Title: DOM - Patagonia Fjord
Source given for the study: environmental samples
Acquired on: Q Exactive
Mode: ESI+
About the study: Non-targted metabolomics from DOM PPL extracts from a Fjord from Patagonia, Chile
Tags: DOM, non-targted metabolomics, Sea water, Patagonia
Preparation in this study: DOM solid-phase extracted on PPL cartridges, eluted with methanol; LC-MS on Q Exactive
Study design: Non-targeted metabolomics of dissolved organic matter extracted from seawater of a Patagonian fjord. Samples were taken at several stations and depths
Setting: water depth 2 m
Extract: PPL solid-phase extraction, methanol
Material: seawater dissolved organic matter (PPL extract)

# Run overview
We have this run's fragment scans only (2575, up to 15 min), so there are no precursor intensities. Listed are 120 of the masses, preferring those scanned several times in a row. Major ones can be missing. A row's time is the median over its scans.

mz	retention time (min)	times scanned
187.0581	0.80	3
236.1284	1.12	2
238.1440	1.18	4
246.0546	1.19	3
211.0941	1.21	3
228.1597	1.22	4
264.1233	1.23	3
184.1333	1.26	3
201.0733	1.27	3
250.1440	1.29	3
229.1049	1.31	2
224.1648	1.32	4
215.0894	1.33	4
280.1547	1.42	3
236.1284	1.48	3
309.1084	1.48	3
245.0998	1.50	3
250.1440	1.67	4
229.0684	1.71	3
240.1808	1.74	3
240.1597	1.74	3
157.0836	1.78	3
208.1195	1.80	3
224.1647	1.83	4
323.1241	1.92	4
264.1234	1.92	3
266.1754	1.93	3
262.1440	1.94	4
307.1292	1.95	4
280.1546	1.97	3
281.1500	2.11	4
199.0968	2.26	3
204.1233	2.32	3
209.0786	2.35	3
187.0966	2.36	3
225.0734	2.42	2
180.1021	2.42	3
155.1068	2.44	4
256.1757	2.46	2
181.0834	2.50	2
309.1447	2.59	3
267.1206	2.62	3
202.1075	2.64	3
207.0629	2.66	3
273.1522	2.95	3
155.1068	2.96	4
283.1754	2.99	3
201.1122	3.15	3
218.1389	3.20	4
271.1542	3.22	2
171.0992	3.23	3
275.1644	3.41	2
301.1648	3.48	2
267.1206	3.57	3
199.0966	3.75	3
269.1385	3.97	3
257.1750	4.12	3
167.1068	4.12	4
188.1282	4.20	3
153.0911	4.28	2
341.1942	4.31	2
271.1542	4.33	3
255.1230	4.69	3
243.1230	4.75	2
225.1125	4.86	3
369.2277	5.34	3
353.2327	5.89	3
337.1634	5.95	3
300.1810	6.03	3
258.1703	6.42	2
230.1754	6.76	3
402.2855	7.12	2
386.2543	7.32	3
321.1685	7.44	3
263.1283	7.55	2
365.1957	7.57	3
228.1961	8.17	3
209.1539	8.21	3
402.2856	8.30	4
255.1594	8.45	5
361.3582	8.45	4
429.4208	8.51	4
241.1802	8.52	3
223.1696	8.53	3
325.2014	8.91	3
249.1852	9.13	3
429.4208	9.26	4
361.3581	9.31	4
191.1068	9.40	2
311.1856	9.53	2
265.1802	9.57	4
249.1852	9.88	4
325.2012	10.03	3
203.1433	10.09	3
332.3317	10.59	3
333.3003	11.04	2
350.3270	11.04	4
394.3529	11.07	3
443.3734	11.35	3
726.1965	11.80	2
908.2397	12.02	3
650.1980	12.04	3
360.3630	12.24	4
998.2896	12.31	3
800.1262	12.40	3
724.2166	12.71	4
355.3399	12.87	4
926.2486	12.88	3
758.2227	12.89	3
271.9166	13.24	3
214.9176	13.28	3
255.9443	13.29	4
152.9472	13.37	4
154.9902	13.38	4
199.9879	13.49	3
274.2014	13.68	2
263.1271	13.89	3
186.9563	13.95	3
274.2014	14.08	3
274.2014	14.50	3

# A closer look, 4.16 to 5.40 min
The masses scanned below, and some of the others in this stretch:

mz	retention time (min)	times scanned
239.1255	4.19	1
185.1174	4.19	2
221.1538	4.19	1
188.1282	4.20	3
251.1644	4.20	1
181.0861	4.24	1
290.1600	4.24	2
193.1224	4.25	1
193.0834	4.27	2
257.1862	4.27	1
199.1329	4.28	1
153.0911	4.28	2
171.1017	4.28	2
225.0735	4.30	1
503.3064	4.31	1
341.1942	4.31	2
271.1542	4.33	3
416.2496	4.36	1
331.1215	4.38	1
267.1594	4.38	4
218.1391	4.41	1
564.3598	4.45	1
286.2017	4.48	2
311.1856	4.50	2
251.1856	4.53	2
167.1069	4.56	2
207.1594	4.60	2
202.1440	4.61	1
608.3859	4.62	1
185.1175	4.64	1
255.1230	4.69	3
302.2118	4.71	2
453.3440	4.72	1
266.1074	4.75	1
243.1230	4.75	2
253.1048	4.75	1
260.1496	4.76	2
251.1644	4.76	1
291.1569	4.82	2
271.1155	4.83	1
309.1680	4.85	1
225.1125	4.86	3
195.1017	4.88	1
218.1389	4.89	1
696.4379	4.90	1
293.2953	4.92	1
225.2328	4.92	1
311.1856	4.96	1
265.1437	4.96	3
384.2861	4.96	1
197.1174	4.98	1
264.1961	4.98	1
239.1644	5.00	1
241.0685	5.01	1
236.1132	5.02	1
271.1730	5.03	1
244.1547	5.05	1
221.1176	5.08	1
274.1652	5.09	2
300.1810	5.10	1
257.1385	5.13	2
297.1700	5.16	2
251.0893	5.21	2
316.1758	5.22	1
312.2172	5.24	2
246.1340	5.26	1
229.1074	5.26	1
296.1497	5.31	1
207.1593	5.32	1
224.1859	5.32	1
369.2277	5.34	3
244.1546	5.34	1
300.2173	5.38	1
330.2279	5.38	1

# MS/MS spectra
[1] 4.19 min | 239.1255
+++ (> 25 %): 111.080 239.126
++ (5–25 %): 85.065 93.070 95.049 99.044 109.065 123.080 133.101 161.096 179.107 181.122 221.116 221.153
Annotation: Best ion formula, uncertain: C11H20NaO4+. Another ion of the same compound would help confirm this. Confidence 0.59.
Assigned peaks: 85.065 = C5H9O+ (C6H11NaO3 lost); 93.070 = C7H9+; 95.049 = C6H7O+; 99.044 = C5H7O2+ (C6H13NaO2 lost); 109.065 = C7H9O+; 111.080 = C7H11O+ (C4H9NaO3 lost); 161.096 = C11H13O+; 179.107 = C11H15O2+; 181.122 = C11H17O2+; 239.126 = precursor

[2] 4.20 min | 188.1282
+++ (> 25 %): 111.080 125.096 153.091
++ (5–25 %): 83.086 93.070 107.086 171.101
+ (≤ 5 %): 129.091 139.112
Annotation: Composition C9H18NO3+; not identified further. Confidence 1.00. Likely class: Lactones.
Assigned peaks: 83.086 = C6H11+ (C3H7NO3 lost); 93.070 = C7H9+; 107.086 = C8H11+; 111.080 = C7H11O+ (C2H7NO2 lost); 125.096 = C8H13O+ (CH5NO2 lost); 153.091 = C9H13O2+ (H2O + NH3 lost); 171.101 = C9H15O3+ (NH3 lost)

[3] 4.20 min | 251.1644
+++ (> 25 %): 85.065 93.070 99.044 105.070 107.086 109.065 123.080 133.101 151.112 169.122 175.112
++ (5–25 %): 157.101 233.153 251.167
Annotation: Composition C15H23O3+; not identified further. Confidence 1.00.
Assigned peaks: 85.065 = C5H9O+ (C10H14O2 lost); 93.070 = C7H9+ (C8H14O3 lost); 99.044 = C5H7O2+ (C10H16O lost); 105.070 = C8H9+ (C7H14O3 lost); 107.086 = C8H11+ (C7H12O3 lost); 109.065 = C7H9O+ (C8H14O2 lost); 151.112 = C10H15O+ (C5H8O2 lost); 157.101 = C12H13+; 169.122 = C10H17O2+ (C5H6O lost); 175.112 = C12H15O+ (C3H8O2 lost); 251.167 = precursor

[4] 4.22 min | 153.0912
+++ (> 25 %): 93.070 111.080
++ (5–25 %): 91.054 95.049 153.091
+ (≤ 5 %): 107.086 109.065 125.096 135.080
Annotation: Composition C9H13O2+; not identified further. Confidence 1.00.
Assigned peaks: 91.054 = C7H7+ (C2H6O2 lost); 93.070 = C7H9+ (C2H4O2 lost); 95.049 = C6H7O+ (C3H6O lost); 107.086 = C8H11+ (CH2O2 lost); 111.080 = C7H11O+ (C2H2O lost); 153.091 = precursor

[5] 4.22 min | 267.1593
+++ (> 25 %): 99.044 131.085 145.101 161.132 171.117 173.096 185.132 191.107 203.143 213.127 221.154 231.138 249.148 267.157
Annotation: Composition C15H23O4+; not identified further. Confidence 1.00.
Assigned peaks: 99.044 = C5H7O2+ (C10H16O2 lost); 131.085 = C10H11+ (C5H12O4 lost); 145.101 = C11H13+ (C4H10O4 lost); 161.132 = C12H17+ (C3H6O4 lost); 171.117 = C13H15+; 173.096 = C12H13O+; 185.132 = C14H17+; 191.107 = C12H15O2+ (C3H8O2 lost); 203.143 = C14H19O+ (CH2O2 + H2O lost); 213.127 = C15H17O+ (3 H2O lost); 221.154 = C14H21O2+ (CH2O2 lost); 231.138 = C15H19O2+ (2 H2O lost); 249.148 = C15H21O3+ (H2O lost); 267.157 = precursor

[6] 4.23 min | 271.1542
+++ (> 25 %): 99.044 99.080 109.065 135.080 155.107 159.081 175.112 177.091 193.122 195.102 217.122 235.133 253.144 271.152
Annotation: Composition C14H23O5+; not identified further. Confidence 0.97.
Assigned peaks: 99.044 = C5H7O2+ (C9H16O3 lost); 99.080 = C6H11O+ (C8H12O4 lost); 109.065 = C7H9O+ (C7H14O4 lost); 155.107 = C9H15O2+ (C5H8O3 lost); 159.081 = C11H11O+; 175.112 = C12H15O+; 177.091 = C11H13O2+; 193.122 = C12H17O2+ (C2H6O3 lost); 195.102 = C11H15O3+ (C3H8O2 lost); 217.122 = C14H17O2+ (3 H2O lost); 235.133 = C14H19O3+ (2 H2O lost); 253.144 = C14H21O4+ (H2O lost); 271.152 = precursor

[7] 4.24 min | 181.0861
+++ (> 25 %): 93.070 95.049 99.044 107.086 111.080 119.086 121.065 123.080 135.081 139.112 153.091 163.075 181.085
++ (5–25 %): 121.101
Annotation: Composition C10H13O3+; not identified further. Confidence 1.00.
Assigned peaks: 93.070 = C7H9+ (C3H4O3 lost); 95.049 = C6H7O+ (C4H6O2 lost); 99.044 = C5H7O2+ (C5H6O lost); 107.086 = C8H11+ (C2H2O3 lost); 111.080 = C7H11O+ (C3H2O2 lost); 119.086 = C9H11+ (CH2O3 lost); 121.065 = C8H9O+ (C2H4O2 lost); 153.091 = C9H13O2+ (CO lost); 163.075 = C10H11O2+ (H2O lost); 181.085 = precursor

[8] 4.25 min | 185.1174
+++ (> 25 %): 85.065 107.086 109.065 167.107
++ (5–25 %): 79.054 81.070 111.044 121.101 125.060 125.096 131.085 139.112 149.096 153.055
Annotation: Ion C10H17O3+, likely [M+H]+ of C10H16O3; structure open. Confidence 0.90.
Chance of each structure for C10H16O3 [M+H]+: 14% 3-isopropenyl-6-oxoheptanoic acid, C=C(C)C(CCC(C)=O)CC(=O)O; 86% something else
Assigned peaks: 79.054 = C6H7+ (C4H10O3 lost); 81.070 = C6H9+ (C4H8O3 lost); 85.065 = C5H9O+ (C5H8O2 lost); 107.086 = C8H11+ (C2H6O3 lost); 109.065 = C7H9O+ (C3H8O2 lost); 111.044 = C6H7O2+ (C4H10O lost); 125.060 = C7H9O2+ (C3H8O lost); 125.096 = C8H13O+ (C2H4O2 lost); 131.085 = C10H11+ (3 H2O lost); 139.112 = C9H15O+ (CH2O2 lost); 167.107 = C10H15O2+ (H2O lost)

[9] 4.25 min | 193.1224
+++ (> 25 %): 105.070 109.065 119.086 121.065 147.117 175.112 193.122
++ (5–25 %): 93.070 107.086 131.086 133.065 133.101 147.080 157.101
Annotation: Composition C12H17O2+; not identified further. Confidence 1.00.
Assigned peaks: 93.070 = C7H9+ (C5H8O2 lost); 105.070 = C8H9+ (C4H8O2 lost); 107.086 = C8H11+ (C4H6O2 lost); 109.065 = C7H9O+ (C5H8O lost); 119.086 = C9H11+ (C3H6O2 lost); 121.065 = C8H9O+ (C4H8O lost); 131.086 = C10H11+ (C2H6O2 lost); 133.065 = C9H9O+ (C3H8O lost); 147.080 = C10H11O+ (C2H6O lost); 147.117 = C11H15+ (CH2O2 lost); 157.101 = C12H13+ (2 H2O lost); 175.112 = C12H15O+ (H2O lost); 193.122 = precursor

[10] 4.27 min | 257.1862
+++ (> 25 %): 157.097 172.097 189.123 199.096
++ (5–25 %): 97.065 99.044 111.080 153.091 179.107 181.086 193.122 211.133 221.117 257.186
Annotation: Best ion formula, uncertain: C13H25N2O3+. Another ion of the same compound would help confirm this. Confidence 0.62.
Assigned peaks: 97.065 = C6H9O+ (C7H16N2O2 lost); 99.044 = C5H7O2+ (C8H18N2O lost); 111.080 = C7H11O+ (C6H14N2O2 lost); 153.091 = C9H13O2+ (C4H12N2O lost); 157.097 = C7H13N2O2+ (C6H12O lost); 172.097 = C8H14NO3+ (C5H11N lost); 179.107 = C11H15O2+; 189.123 = C8H17N2O3+ (C5H8 lost); 193.122 = C12H17O2+; 211.133 = C12H19O3+ (CH6N2 lost); 257.186 = precursor

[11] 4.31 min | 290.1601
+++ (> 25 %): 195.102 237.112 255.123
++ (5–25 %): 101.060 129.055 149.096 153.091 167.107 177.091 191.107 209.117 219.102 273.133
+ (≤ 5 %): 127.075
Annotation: Ion C13H24NO6+, likely [M+NH4]+ of C13H20O6; structure open. Confidence 0.99.
Assigned peaks: 101.060 = C5H9O2+ (C8H15NO4 lost); 127.075 = C7H11O2+ (C6H13NO4 lost); 129.055 = C6H9O3+ (C7H15NO3 lost); 153.091 = C9H13O2+ (C4H11NO4 lost); 167.107 = C10H15O2+ (C3H9NO4 lost); 177.091 = C11H13O2+; 191.107 = C12H15O2+; 195.102 = C11H15O3+; 209.117 = C12H17O3+; 219.102 = C13H15O3+; 237.112 = C13H17O4+ (2 H2O + NH3 lost); 255.123 = C13H19O5+ (H2O + NH3 lost); 273.133 = C13H21O6+ (NH3 lost)

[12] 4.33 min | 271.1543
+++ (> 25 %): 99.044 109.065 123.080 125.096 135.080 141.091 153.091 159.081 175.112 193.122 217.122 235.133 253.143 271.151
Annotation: Composition C14H23O5+; not identified further. Confidence 1.00.
Assigned peaks: 99.044 = C5H7O2+ (C9H16O3 lost); 109.065 = C7H9O+ (C7H14O4 lost); 125.096 = C8H13O+ (C6H10O4 lost); 141.091 = C8H13O2+ (C6H10O3 lost); 153.091 = C9H13O2+ (C5H10O3 lost); 159.081 = C11H11O+; 175.112 = C12H15O+; 193.122 = C12H17O2+ (C2H6O3 lost); 217.122 = C14H17O2+ (3 H2O lost); 235.133 = C14H19O3+ (2 H2O lost); 253.143 = C14H21O4+ (H2O lost)

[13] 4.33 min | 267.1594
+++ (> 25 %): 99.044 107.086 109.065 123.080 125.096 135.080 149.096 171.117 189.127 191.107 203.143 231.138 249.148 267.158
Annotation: Composition C15H23O4+; not identified further. Confidence 1.00.
Assigned peaks: 99.044 = C5H7O2+ (C10H16O2 lost); 107.086 = C8H11+ (C7H12O4 lost); 109.065 = C7H9O+ (C8H14O3 lost); 125.096 = C8H13O+ (C7H10O3 lost); 171.117 = C13H15+; 189.127 = C13H17O+ (C2H6O3 lost); 191.107 = C12H15O2+ (C3H8O2 lost); 203.143 = C14H19O+ (CH2O2 + H2O lost); 231.138 = C15H19O2+ (2 H2O lost); 249.148 = C15H21O3+ (H2O lost); 267.158 = precursor

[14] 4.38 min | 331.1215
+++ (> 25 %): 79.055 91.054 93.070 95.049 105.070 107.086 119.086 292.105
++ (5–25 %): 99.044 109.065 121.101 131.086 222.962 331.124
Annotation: Low-mass fragments fit 131.086 C10H11+, 119.086 C9H11+, 109.065 C7H9O+, 107.086 C8H11+, 105.070 C8H9+, 99.044 C5H7O2+, 95.049 C6H7O+, 93.070 C7H9+, 91.054 C7H7+, 79.055 C6H7+. No formula scored well. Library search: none.

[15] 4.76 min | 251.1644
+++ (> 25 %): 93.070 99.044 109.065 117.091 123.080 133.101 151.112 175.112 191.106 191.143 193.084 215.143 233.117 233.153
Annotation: Ion C15H23O3+, likely [M+H]+ of C15H22O3; structure open. Confidence 0.92.
Assigned peaks: 93.070 = C7H9+ (C8H14O3 lost); 99.044 = C5H7O2+ (C10H16O lost); 109.065 = C7H9O+ (C8H14O2 lost); 117.091 = C6H13O2+ (C9H10O lost); 151.112 = C10H15O+ (C5H8O2 lost); 175.112 = C12H15O+ (C3H8O2 lost); 191.106 = C12H15O2+ (C3H8O lost); 191.143 = C13H19O+ (C2H4O2 lost); 215.143 = C15H19O+ (2 H2O lost); 233.153 = C15H21O2+ (H2O lost)

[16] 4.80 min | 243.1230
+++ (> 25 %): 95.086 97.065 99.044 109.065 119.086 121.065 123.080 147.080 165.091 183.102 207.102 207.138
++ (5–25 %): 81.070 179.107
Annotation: Ion C12H19O5+, likely [M+H]+ of C12H18O5; structure open. Confidence 0.80.
Assigned peaks: 81.070 = C6H9+ (C6H10O5 lost); 95.086 = C7H11+ (C5H8O5 lost); 97.065 = C6H9O+ (C6H10O4 lost); 99.044 = C5H7O2+ (C7H12O3 lost); 109.065 = C7H9O+ (C5H10O4 lost); 119.086 = C9H11+ (C3H8O5 lost); 121.065 = C8H9O+ (C4H10O4 lost); 147.080 = C10H11O+; 165.091 = C10H13O2+ (C2H6O3 lost); 179.107 = C11H15O2+ (CH2O2 + H2O lost); 183.102 = C10H15O3+ (C2H4O2 lost); 207.102 = C12H15O3+ (2 H2O lost)

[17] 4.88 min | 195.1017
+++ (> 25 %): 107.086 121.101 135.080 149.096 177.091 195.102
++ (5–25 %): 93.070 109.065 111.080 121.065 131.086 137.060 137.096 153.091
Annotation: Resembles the [M+H]+ spectrum of Terrecyclic Acid (C=C1C(=O)CC2C3CCC(C(=O)O)C12CC3(C)C, m/z 249.1485); the precursor differs by -C4H6. 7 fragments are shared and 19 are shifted. Formula C11H14O3, [M+H]+. The link is tentative.
Assigned peaks: 93.070 = C7H9+ (C4H6O3 lost); 107.086 = C8H11+ (C3H4O3 lost); 109.065 = C7H9O+ (C4H6O2 lost); 121.065 = C8H9O+ (C3H6O2 lost); 131.086 = C10H11+ (CH2O2 + H2O lost); 153.091 = C9H13O2+ (C2H2O lost); 177.091 = C11H13O2+ (H2O lost); 195.102 = precursor

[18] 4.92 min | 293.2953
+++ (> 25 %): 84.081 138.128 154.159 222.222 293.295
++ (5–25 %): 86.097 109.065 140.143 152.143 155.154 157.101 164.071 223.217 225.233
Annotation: Composition C19H37N2+; not identified further. Confidence 1.00.
Assigned peaks: 84.081 = C5H10N+; 86.097 = C5H12N+; 138.128 = C9H16N+ (C10H21N lost); 140.143 = C9H18N+ (C10H19N lost); 152.143 = C10H18N+ (C9H19N lost); 154.159 = C10H20N+ (C9H17N lost); 155.154 = C9H19N2+ (C10H18 lost); 222.222 = C15H28N+ (C4H9N lost); 223.217 = C14H27N2+ (C5H10 lost); 225.233 = C14H29N2+ (C5H8 lost); 293.295 = precursor

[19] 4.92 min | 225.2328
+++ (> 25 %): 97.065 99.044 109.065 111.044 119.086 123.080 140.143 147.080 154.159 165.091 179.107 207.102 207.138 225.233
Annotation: Ion C14H29N2+, likely [M+H]+ of C14H28N2; structure open. Some main peaks are unassigned, so the spectrum may be mixed.

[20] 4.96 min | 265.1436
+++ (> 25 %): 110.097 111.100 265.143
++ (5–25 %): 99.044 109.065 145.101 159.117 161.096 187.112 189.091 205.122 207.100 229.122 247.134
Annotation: Composition C15H21O4+; not identified further. Confidence 1.00.
Assigned peaks: 99.044 = C5H7O2+ (C10H14O2 lost); 109.065 = C7H9O+ (C8H12O3 lost); 145.101 = C11H13+ (C4H8O4 lost); 159.117 = C12H15+ (C3H6O4 lost); 161.096 = C11H13O+ (C4H8O3 lost); 187.112 = C13H15O+ (C2H6O3 lost); 189.091 = C12H13O2+ (C3H8O2 lost); 205.122 = C13H17O2+ (C2H4O2 lost); 229.122 = C15H17O2+ (2 H2O lost); 265.143 = precursor

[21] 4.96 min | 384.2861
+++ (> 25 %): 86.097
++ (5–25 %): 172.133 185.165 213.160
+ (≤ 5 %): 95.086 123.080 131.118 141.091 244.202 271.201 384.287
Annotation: Ion C20H38N3O4+, likely [M+H]+ of C20H37N3O4; structure open. Confidence 0.97. Likely class: Carboxylic acids and derivatives.
Chance of each structure for C20H37N3O4 [M+H]+: 13% CNC(C(=O)NC(C(=O)N(C)C(C=C(C)C(=O)O)C(C)C)C(C)C)C(C)C (in silico); 87% something else
Assigned peaks: 86.097 = C5H12N+; 172.133 = C9H18NO2+; 185.165 = C10H21N2O+ (C10H17NO3 lost); 213.160 = C11H21N2O2+ (C9H17NO2 lost); 384.287 = precursor

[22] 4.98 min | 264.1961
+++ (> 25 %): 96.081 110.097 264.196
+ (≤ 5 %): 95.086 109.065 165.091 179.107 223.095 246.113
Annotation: Composition C16H26NO2+; not identified further. Confidence 0.99.
Assigned peaks: 96.081 = C6H10N+ (C10H16O2 lost); 110.097 = C7H12N+ (C9H14O2 lost); 264.196 = precursor

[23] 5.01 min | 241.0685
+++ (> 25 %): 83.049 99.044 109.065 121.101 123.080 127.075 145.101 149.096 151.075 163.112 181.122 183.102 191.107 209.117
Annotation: Ion C9H14NaO6+, likely [M+Na]+ of C9H14O6; structure open. Confidence 0.98.
Chance of each structure for C9H14O6 [M+Na]+: 19% triacetin, CC(=O)OCC(COC(C)=O)OC(C)=O; 8% 1,1-diacetyloxypropan-2-yl acetate, CC(=O)OC(C)C(OC(C)=O)OC(C)=O; 73% something else
Assigned peaks: 83.049 = C5H7O+ (C4H7NaO5 lost); 99.044 = C5H7O2+ (C4H7NaO4 lost); 109.065 = C7H9O+ (C2H5NaO5 lost); 127.075 = C7H11O2+ (C2H3NaO4 lost)

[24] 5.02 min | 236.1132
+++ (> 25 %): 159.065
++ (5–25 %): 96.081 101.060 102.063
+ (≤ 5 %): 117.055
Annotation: Appears at about the same time as scan 23, and the two masses fit one molecule, C9H14O6, as [M+Na]+ there and [M+NH4]+ here. [M+NH4]+ of C9H14O6, probably triacetin, CC(=O)OCC(COC(C)=O)OC(C)=O. Confidence 0.73.
Chance of each structure for C9H14O6 [M+NH4]+: 73% triacetin, CC(=O)OCC(COC(C)=O)OC(C)=O; 6% 1,1-diacetyloxypropan-2-yl acetate, CC(=O)OC(C)C(OC(C)=O)OC(C)=O; 21% something else
Assigned peaks: 101.060 = C5H9O2+ (C4H9NO4 lost); 159.065 = C7H11O4+ (C2H7NO2 lost)

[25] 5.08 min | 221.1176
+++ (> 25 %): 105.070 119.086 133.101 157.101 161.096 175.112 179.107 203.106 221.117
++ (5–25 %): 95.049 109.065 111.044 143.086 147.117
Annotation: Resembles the [M+H-H2O]+ spectrum of artemisinin (CC1CCC2C(C)C(=O)OC3OC4(C)CCC1C32OO4, m/z 265.1434); the precursor differs by -C2H4O. 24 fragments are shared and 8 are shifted. That gives C13H17O3+. The scaffold is a hypothesis.
Assigned peaks: 95.049 = C6H7O+ (C7H10O2 lost); 105.070 = C8H9+ (C5H8O3 lost); 109.065 = C7H9O+ (C6H8O2 lost); 119.086 = C9H11+ (C4H6O3 lost); 143.086 = C11H11+ (C2H6O3 lost); 147.117 = C11H15+ (C2H2O3 lost); 157.101 = C12H13+ (CH2O2 + H2O lost); 161.096 = C11H13O+ (C2H4O2 lost); 175.112 = C12H15O+ (CH2O2 lost); 179.107 = C11H15O2+ (C2H2O lost); 203.106 = C13H15O2+ (H2O lost); 221.117 = precursor

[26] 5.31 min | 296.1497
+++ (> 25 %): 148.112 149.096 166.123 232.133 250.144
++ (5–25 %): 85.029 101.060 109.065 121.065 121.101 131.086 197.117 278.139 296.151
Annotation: Ion C15H22NO5+, likely [M+H]+ of C15H21NO5; structure open. Confidence 0.82.
Chance of each structure for C15H21NO5 [M+H]+: 10% CC(NC(CCC(=O)O)C(=O)O)=C1C(=O)CC2C1C2(C)C (in silico); 90% something else
Assigned peaks: 85.029 = C4H5O2+; 101.060 = C5H9O2+ (C10H13NO3 lost); 109.065 = C7H9O+ (C8H13NO4 lost); 121.065 = C8H9O+ (C7H13NO4 lost); 131.086 = C10H11+ (C5H11NO5 lost); 148.112 = C10H14N+ (C5H8O5 lost); 166.123 = C10H16NO+ (C5H6O4 lost); 197.117 = C11H17O3+ (C4H5NO2 lost); 232.133 = C14H18NO2+ (CH2O2 + H2O lost); 250.144 = C14H20NO3+ (CH2O2 lost); 278.139 = C15H20NO4+ (H2O lost); 296.151 = precursor

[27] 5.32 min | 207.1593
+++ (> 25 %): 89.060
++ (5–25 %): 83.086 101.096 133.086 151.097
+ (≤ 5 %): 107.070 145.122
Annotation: Composition C10H23O4+; not identified further. Confidence 1.00.
Assigned peaks: 83.086 = C6H11+; 89.060 = C4H9O2+ (C6H14O2 lost); 101.096 = C6H13O+ (C4H10O3 lost); 151.097 = C6H15O4+ (C4H8 lost)

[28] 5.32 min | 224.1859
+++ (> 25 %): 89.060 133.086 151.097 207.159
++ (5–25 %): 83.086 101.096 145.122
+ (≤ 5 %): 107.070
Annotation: C10H22O4, seen as [M+NH4]+; assigned to Triethylene glycol monobutyl ether, CCCCOCCOCCOCCO. Confidence 0.96.
Chance of each structure for C10H22O4 [M+NH4]+: 96% Triethylene glycol monobutyl ether, CCCCOCCOCCOCCO; 4% something else
Assigned peaks: 83.086 = C6H11+; 89.060 = C4H9O2+ (piece *CCOCCO); 101.096 = C6H13O+ (piece *CCOCCCC); 145.122 = C8H17O2+ (piece *CCOCCOCCCC); 151.097 = C6H15O4+ (piece *OCCOCCOCCO); 207.159 = C10H23O4+ (NH3 lost)

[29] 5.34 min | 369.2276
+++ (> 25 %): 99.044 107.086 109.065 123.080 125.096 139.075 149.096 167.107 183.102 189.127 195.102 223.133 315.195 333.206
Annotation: Composition C20H33O6+; not identified further. Confidence 0.97.
Assigned peaks: 99.044 = C5H7O2+; 107.086 = C8H11+; 109.065 = C7H9O+; 125.096 = C8H13O+; 139.075 = C8H11O2+; 167.107 = C10H15O2+; 183.102 = C10H15O3+ (C10H18O3 lost); 189.127 = C13H17O+ (C7H16O5 lost); 195.102 = C11H15O3+ (C9H18O3 lost); 223.133 = C13H19O3+ (C7H14O3 lost); 315.195 = C20H27O3+ (3 H2O lost); 333.206 = C20H29O4+ (2 H2O lost)

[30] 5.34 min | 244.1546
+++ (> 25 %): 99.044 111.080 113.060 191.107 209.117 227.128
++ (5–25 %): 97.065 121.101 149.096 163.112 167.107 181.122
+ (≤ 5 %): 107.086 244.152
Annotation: Composition C12H22NO4+; not identified further. Confidence 1.00.
Assigned peaks: 97.065 = C6H9O+ (C6H13NO3 lost); 99.044 = C5H7O2+ (C7H15NO2 lost); 111.080 = C7H11O+ (C5H11NO3 lost); 113.060 = C6H9O2+ (C6H13NO2 lost); 163.112 = C11H15O+; 167.107 = C10H15O2+ (C2H7NO2 lost); 181.122 = C11H17O2+ (CH5NO2 lost); 191.107 = C12H15O2+ (2 H2O + NH3 lost); 209.117 = C12H17O3+ (H2O + NH3 lost); 227.128 = C12H19O4+ (NH3 lost); 244.152 = precursor

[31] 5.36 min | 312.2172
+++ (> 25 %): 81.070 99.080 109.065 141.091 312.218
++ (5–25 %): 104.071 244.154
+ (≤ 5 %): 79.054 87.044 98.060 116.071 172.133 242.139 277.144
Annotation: Composition C17H30NO4+; not identified further. Confidence 1.00.
Assigned peaks: 81.070 = C6H9+; 99.080 = C6H11O+; 104.071 = C4H10NO2+; 109.065 = C7H9O+; 116.071 = C5H10NO2+ (C12H20O2 lost); 141.091 = C8H13O2+ (C9H17NO2 lost); 172.133 = C9H18NO2+ (C8H12O2 lost); 244.154 = C12H22NO4+ (C5H8 lost); 312.218 = precursor

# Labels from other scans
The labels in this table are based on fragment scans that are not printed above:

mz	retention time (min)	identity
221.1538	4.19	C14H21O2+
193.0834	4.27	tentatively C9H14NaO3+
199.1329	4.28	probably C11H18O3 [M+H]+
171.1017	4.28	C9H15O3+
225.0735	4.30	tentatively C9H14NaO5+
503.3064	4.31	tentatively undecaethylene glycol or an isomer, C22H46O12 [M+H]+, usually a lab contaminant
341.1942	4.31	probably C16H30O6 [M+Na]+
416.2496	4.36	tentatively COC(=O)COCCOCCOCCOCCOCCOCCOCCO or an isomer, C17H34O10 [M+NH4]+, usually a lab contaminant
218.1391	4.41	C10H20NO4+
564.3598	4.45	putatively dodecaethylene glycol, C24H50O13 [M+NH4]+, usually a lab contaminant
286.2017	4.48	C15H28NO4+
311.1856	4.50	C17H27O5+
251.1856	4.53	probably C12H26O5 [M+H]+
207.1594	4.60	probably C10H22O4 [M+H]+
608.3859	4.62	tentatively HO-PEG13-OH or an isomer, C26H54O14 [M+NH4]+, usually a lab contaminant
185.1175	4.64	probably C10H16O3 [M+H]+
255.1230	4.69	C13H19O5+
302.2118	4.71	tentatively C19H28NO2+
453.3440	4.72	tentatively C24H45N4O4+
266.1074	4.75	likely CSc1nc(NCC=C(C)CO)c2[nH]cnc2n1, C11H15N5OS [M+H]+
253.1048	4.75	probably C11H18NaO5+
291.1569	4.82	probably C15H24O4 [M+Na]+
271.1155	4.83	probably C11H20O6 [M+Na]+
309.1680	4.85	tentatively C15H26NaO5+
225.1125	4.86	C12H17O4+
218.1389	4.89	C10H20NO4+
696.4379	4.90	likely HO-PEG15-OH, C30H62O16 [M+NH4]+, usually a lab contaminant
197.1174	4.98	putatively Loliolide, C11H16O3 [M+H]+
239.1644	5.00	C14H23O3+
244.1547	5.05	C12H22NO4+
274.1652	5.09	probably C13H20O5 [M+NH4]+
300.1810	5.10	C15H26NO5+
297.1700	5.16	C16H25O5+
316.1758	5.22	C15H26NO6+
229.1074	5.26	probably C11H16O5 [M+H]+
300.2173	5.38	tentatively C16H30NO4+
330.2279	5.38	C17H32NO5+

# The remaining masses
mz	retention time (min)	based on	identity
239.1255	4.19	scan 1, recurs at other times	tentatively C11H20NaO4+ (perhaps background, or a peak's tail)
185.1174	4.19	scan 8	probably C10H16O3 [M+H]+
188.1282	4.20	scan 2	C9H18NO3+
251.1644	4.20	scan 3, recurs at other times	C15H23O3+ (perhaps background, or a peak's tail)
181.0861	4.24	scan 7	C10H13O3+
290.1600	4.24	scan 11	probably C13H20O6 [M+NH4]+
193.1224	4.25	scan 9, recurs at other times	C12H17O2+ (perhaps background, or a peak's tail)
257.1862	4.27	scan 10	tentatively C13H25N2O3+
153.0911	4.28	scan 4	C9H13O2+
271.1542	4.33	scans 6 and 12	C14H23O5+
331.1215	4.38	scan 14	unknown
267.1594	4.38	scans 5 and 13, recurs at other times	C15H23O4+ (perhaps background, or a peak's tail)
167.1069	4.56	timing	probably [M+H-H2O]+ of the molecule that gives 185.1175 (C10H16O3)
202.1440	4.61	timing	probably [M+NH4]+ of the molecule that gives 185.1175 (C10H16O3)
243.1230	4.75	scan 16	probably C12H18O5 [M+H]+
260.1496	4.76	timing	probably [M+NH4]+ of the molecule that gives 243.1230 (C12H18O5)
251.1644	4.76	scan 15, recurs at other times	probably C15H22O3 [M+H]+ (perhaps background, or a peak's tail)
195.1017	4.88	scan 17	probably C11H14O3 [M+H]+
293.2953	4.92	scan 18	C19H37N2+
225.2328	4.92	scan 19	probably C14H28N2 [M+H]+ (the spectrum may be mixed)
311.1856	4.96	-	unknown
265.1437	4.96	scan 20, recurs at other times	C15H21O4+ (perhaps background, or a peak's tail)
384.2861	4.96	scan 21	probably C20H37N3O4 [M+H]+
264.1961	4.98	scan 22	C16H26NO2+
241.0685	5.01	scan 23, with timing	probably [M+Na]+ of the molecule that gives 236.1132 (likely triacetin)
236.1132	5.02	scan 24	likely triacetin, C9H14O6 [M+NH4]+
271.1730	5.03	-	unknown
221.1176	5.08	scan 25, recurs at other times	C13H17O3+ (perhaps background, or a peak's tail)
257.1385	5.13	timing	probably [M+H]+ of the molecule that gives 274.1652 (C13H20O5)
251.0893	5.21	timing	probably [M+Na]+ of the molecule that gives 229.1074 (C11H16O5)
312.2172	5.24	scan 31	C17H30NO4+
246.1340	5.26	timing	probably [M+NH4]+ of the molecule that gives 229.1074 (C11H16O5)
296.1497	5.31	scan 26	probably C15H21NO5 [M+H]+
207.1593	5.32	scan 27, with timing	probably [M+H]+ of the molecule that gives 224.1859 (Triethylene glycol monobutyl ether), usually a lab contaminant
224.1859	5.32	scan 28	Triethylene glycol monobutyl ether, C10H22O4 [M+NH4]+, usually a lab contaminant
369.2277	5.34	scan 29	C20H33O6+
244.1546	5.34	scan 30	C12H22NO4+

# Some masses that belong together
- At 4.64 min, 3 masses probably come from one molecule, C10H16O3: 185.1175 [M+H]+, 202.1440 [M+NH4]+ and 167.1069 [M+H-H2O]+.
- At 4.75 min, 2 masses probably come from one molecule, C12H18O5: 243.1230 [M+H]+ and 260.1496 [M+NH4]+.
- At 5.02 min, 2 masses probably come from one molecule, likely triacetin (C9H14O6): 236.1132 [M+NH4]+ and 241.0685 [M+Na]+.
- At 5.09 min, 2 masses probably come from one molecule, C13H20O5: 274.1652 [M+NH4]+ and 257.1385 [M+H]+.
- At 5.26 min, 3 masses probably come from one molecule, C11H16O5: 229.1074 [M+H]+, 251.0893 [M+Na]+ and 246.1340 [M+NH4]+.
- At 5.32 min, 2 masses probably come from one molecule, Triethylene glycol monobutyl ether (C10H22O4), usually a lab contaminant: 224.1859 [M+NH4]+ and 207.1593 [M+H]+.